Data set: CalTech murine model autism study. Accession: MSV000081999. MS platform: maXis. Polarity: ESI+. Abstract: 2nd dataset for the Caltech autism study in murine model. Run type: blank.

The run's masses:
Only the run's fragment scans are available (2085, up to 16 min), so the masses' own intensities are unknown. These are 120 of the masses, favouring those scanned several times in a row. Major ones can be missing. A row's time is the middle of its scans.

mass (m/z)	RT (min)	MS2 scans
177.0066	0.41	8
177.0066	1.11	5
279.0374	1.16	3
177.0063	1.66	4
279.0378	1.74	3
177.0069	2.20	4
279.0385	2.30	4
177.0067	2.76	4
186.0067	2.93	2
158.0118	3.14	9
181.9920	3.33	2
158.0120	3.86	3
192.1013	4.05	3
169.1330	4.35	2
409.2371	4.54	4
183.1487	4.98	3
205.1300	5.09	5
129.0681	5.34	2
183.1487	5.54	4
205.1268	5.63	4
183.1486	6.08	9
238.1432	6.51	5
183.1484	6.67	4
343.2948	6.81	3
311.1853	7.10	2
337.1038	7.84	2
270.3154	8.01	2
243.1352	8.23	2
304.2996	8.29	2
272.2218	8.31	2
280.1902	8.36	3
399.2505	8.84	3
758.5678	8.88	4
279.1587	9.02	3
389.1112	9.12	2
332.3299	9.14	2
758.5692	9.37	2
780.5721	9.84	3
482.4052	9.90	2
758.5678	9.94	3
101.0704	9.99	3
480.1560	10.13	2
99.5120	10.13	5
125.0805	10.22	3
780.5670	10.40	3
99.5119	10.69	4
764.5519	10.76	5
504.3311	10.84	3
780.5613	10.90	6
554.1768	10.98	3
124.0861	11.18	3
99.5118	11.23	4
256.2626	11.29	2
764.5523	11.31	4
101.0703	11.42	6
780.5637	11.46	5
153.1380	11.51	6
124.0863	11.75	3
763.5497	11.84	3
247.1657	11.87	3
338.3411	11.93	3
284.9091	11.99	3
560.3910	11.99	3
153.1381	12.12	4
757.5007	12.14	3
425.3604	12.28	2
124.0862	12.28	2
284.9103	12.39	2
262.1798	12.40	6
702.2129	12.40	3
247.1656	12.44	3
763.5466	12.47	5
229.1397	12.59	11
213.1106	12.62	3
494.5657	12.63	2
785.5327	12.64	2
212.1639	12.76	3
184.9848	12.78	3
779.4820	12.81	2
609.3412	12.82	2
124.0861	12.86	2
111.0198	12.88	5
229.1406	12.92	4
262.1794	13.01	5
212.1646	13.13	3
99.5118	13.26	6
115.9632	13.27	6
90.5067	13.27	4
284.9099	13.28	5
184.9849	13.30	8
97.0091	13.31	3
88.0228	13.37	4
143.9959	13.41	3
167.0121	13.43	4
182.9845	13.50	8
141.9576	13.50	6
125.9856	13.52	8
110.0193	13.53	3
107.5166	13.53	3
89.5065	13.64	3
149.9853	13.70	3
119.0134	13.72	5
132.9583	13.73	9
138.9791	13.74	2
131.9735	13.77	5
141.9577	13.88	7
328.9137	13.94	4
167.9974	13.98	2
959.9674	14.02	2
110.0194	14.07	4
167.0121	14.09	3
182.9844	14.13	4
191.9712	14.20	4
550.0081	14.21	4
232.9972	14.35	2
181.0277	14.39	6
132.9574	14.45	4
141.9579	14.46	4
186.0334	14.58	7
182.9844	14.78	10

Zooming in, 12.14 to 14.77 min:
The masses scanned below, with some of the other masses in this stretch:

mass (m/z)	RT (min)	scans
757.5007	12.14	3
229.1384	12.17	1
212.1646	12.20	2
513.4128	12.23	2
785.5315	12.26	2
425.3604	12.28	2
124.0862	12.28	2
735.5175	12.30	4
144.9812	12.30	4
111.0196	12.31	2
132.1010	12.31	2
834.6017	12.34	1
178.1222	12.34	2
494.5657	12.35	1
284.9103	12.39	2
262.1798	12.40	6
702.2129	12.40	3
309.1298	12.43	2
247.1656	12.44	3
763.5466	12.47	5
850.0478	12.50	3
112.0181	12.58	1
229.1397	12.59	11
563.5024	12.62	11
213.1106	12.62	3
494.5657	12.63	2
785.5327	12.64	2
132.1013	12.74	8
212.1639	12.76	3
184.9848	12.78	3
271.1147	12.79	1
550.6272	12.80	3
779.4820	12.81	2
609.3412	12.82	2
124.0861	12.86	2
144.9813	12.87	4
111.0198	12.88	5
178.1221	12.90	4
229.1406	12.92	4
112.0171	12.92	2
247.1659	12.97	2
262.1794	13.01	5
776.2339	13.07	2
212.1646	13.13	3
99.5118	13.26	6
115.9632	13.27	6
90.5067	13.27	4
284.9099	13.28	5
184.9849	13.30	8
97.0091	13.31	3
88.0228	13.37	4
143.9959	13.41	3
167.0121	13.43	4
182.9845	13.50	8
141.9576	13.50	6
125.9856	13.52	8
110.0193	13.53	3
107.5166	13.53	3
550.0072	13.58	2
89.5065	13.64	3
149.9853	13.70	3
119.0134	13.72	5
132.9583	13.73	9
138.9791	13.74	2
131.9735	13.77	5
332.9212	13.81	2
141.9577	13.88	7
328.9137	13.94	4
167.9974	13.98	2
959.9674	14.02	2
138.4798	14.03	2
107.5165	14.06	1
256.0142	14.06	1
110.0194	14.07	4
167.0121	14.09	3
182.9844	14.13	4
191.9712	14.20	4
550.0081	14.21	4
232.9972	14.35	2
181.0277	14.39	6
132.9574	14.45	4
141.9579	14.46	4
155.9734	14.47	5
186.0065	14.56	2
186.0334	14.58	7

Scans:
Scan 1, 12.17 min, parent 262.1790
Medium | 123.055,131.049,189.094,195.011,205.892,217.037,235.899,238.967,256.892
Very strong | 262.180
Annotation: Ion formula C16H24NO2+; adduct and structure open. This scan alone may not settle the call.

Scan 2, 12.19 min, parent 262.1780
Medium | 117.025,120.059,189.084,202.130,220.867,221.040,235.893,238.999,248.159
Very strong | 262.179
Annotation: Best ion formula, uncertain: C16H24NO2+. This scan alone may not settle the call.

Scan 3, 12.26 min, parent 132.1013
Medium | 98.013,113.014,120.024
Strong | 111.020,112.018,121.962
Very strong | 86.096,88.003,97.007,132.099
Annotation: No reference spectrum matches. Formula: undetermined. Neutral losses: CH2O2 to 86.096.

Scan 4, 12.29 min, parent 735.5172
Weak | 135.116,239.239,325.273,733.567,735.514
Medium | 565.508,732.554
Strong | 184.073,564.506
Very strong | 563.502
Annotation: C39H76O10P+; most likely C39H75O10P as [M+H]+. No structure assigned.
Fragment ions:
  325.273 C20H37O3+
  563.502 C36H67O4+ loss of C3H9O6P
  735.514 C39H76O10P+ (precursor)

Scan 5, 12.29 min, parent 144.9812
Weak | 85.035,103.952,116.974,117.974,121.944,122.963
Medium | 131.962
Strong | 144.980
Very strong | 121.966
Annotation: Likely inorganic or metal-containing ion.

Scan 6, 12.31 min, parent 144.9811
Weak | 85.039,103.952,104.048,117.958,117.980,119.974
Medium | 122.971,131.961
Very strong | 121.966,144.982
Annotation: Likely inorganic or metal-containing ion.

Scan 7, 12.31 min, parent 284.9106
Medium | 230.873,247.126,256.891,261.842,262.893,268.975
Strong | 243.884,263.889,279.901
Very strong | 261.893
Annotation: Likely inorganic or metal-containing ion. This scan alone may not settle the call.

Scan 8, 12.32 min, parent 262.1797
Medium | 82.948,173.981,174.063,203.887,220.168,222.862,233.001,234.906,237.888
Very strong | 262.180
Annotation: Best ion formula, uncertain: C16H24NO2+.

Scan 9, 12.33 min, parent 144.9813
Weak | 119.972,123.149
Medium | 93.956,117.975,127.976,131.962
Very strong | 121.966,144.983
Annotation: Likely inorganic or metal-containing ion.

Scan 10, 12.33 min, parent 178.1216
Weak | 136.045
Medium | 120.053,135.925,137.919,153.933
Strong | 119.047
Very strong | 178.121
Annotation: Ion formula C11H16NO+; adduct and structure open. This scan alone may not settle the call.

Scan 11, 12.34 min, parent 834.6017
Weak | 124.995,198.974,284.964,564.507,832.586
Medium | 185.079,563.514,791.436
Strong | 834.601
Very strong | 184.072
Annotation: phosphatidylcholine; PC 40:6; C48H84NO8P; [M+H]+.
Fragment ions:
  184.072 C5H15NO4P+
  564.507 C32H71NO4P+
  834.601 C48H85NO8P+ (precursor)

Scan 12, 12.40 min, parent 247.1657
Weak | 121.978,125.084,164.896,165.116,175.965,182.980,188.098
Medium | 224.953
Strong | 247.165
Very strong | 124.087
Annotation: Best ion formula, uncertain: C12H19N6+. This scan alone may not settle the call.
Fragment ions:
  124.087 C6H10N3+ loss of C6H9N3
  247.165 C12H19N6+ (precursor)

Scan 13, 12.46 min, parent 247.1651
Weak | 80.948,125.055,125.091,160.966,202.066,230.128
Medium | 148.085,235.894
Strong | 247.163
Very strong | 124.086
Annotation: Best ion formula, uncertain: C12H19N6+.
Fragment ions:
  124.086 C6H10N3+ loss of C6H9N3
  148.085 C8H10N3+ loss of C4H9N3

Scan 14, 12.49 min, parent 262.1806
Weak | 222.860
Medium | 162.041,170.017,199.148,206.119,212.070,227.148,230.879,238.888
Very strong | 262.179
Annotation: Best ion formula, uncertain: C16H24NO2+. This scan alone may not settle the call.

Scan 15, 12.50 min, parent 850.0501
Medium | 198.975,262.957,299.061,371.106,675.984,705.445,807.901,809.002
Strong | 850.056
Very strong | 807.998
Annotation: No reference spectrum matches. Formula: undetermined. Neutral losses: C3H6 to 807.998.

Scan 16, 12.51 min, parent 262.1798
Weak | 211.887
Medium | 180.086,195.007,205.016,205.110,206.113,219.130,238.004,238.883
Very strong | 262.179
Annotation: Best ion formula, uncertain: C16H24NO2+.

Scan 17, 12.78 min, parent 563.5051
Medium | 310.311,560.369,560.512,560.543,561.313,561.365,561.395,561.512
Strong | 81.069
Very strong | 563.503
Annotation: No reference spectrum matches. Formula: undetermined.

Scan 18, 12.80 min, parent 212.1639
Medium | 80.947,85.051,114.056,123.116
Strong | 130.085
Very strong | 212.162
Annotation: C12H22NO2+; most likely C12H21NO2 as [M+H]+. No structure assigned.
Fragment ions:
  114.056 C5H8NO2+ loss of C7H14
  123.116 C9H15+ loss of C3H7NO2
  130.085 C6H12NO2+ loss of C6H10
  212.162 C12H22NO2+ (precursor)

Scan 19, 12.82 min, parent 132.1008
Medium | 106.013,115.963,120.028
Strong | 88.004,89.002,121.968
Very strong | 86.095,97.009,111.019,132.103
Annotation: Ion formula C6H14NO2+; adduct and structure open. Some main peaks are unassigned, so the spectrum may be mixed.

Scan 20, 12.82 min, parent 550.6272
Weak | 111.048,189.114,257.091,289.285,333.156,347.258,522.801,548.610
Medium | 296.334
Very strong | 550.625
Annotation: Best ion formula, uncertain: C38H80N+.

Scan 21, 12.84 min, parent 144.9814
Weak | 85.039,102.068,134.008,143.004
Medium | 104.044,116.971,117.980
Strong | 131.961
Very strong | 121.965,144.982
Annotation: Likely inorganic or metal-containing ion. This scan alone may not settle the call.

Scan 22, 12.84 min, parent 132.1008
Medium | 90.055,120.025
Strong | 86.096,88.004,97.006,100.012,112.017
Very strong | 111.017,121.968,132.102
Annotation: C6H14NO2+; most likely C6H13NO2 as [M+H]+. No structure assigned. Some main peaks are unassigned, so the spectrum may be mixed.

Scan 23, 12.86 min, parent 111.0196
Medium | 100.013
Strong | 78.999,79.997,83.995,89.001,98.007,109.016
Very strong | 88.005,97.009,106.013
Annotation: Best ion formula, uncertain: C2H8O3P+. This scan alone may not settle the call. Some main peaks are unassigned, so the spectrum may be mixed.

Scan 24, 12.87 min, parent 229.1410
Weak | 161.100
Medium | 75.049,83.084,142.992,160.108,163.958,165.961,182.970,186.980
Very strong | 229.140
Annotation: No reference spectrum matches. Formula: undetermined. Neutral losses: C6H10O4 to 83.084.

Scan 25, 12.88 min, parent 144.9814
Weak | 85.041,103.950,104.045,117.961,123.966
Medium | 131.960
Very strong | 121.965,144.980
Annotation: Likely inorganic or metal-containing ion.

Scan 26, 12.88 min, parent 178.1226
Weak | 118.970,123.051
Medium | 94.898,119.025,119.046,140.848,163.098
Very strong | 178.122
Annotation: Ion formula C11H16NO+; adduct and structure open. This scan alone may not settle the call.

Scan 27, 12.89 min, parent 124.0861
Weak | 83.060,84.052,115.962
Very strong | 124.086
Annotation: Best ion formula, uncertain: C6H10N3+. This scan alone may not settle the call.

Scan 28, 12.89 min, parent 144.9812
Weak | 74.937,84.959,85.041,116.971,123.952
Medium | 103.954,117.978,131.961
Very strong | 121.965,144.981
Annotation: Likely inorganic or metal-containing ion.

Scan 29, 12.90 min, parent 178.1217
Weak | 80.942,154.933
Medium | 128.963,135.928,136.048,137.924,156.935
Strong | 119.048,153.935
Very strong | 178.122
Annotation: Ion formula C11H16NO+; adduct and structure open. This scan alone may not settle the call.

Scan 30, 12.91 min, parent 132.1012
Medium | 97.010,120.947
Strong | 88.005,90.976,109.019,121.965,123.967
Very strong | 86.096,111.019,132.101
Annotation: C6H14NO2+; most likely C6H13NO2 as [M+H]+. No structure assigned. Some main peaks are unassigned, so the spectrum may be mixed.

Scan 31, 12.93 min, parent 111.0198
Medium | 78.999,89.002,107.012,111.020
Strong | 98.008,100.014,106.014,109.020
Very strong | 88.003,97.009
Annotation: Best ion formula, uncertain: C2H8O3P+. This scan alone may not settle the call. Some main peaks are unassigned, so the spectrum may be mixed.

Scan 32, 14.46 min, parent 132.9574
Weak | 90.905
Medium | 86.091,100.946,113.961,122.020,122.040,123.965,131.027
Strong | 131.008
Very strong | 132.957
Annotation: Reads as iron adduct ion (FeC2H5O3+). This scan alone may not settle the call.

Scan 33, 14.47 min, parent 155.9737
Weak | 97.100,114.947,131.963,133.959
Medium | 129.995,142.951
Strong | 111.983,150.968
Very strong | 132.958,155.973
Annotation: Likely inorganic or metal-containing ion.

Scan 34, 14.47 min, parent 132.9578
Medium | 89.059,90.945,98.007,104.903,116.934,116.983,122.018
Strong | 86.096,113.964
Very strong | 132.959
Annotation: Reads as iron adduct ion (FeC2H5O3+). This scan alone may not settle the call.

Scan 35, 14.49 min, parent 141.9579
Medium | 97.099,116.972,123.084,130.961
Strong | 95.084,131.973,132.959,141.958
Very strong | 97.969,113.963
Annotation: Likely inorganic or metal-containing ion.

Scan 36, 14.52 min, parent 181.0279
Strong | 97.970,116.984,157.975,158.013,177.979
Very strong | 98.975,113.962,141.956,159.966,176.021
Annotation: Likely inorganic or metal-containing ion.

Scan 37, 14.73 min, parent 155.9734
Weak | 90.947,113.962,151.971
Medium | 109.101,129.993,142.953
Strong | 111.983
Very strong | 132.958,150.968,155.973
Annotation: Likely inorganic or metal-containing ion.

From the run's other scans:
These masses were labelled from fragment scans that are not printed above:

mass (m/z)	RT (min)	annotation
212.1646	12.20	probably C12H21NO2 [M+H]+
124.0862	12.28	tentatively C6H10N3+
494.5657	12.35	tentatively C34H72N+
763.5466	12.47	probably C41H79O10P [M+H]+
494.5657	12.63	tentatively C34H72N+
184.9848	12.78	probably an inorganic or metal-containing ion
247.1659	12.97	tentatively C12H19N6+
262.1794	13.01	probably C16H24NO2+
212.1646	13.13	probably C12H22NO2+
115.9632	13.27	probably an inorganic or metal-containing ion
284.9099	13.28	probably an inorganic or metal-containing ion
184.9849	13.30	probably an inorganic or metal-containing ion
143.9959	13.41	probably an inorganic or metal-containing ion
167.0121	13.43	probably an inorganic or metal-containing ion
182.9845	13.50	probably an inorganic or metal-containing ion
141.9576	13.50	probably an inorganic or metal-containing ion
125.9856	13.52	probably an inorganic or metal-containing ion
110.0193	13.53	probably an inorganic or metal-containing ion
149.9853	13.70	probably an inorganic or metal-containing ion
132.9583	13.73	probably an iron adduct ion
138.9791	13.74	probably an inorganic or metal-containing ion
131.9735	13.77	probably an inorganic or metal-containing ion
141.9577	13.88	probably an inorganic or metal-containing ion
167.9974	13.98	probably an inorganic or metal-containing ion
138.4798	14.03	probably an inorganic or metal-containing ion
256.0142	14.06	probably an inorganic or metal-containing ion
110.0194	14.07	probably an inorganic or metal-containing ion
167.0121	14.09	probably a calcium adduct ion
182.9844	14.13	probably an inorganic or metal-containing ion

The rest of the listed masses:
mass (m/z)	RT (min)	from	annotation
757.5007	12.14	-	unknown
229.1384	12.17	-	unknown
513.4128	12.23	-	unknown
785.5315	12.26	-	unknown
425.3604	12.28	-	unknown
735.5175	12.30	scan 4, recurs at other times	probably C39H75O10P [M+H]+ (perhaps background, or a peak's tail)
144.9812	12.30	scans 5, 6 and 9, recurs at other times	probably an inorganic or metal-containing ion (perhaps background, or a peak's tail)
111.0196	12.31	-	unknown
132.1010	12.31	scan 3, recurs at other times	unknown (perhaps background, or a peak's tail)
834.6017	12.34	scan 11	PC 40:6, C48H84NO8P [M+H]+
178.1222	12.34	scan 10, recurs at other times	probably C11H16NO+ (perhaps background, or a peak's tail)
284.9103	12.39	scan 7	probably an inorganic or metal-containing ion
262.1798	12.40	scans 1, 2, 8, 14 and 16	probably C16H24NO2+
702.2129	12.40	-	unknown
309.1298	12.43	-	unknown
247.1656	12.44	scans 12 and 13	tentatively C12H19N6+
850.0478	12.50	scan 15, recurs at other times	unknown (perhaps background, or a peak's tail)
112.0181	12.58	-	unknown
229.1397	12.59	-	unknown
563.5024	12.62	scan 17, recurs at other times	unknown (perhaps background, or a peak's tail)
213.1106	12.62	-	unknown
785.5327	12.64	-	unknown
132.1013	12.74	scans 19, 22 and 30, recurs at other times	probably C6H13NO2 [M+H]+ (the spectrum may be mixed) (perhaps background, or a peak's tail)
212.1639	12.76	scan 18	probably C12H21NO2 [M+H]+
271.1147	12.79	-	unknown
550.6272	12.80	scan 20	tentatively C38H80N+
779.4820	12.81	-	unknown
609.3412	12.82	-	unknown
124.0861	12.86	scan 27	tentatively C6H10N3+
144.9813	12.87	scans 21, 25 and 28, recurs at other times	probably an inorganic or metal-containing ion (perhaps background, or a peak's tail)
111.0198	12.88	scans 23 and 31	tentatively C2H8O3P+ (the spectrum may be mixed)
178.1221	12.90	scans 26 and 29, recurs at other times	probably C11H16NO+ (perhaps background, or a peak's tail)
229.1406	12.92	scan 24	unknown
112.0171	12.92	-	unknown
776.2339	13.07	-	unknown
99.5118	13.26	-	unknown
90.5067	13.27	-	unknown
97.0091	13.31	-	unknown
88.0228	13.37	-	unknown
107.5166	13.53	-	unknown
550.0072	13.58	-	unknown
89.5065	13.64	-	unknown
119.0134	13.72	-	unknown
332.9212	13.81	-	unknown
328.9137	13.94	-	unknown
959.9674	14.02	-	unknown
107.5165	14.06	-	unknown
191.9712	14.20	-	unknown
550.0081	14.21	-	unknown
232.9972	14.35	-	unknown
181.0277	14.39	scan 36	probably an inorganic or metal-containing ion
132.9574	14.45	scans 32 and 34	probably an iron adduct ion
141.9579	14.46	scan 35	probably an inorganic or metal-containing ion
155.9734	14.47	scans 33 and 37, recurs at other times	probably an inorganic or metal-containing ion (perhaps background, or a peak's tail)
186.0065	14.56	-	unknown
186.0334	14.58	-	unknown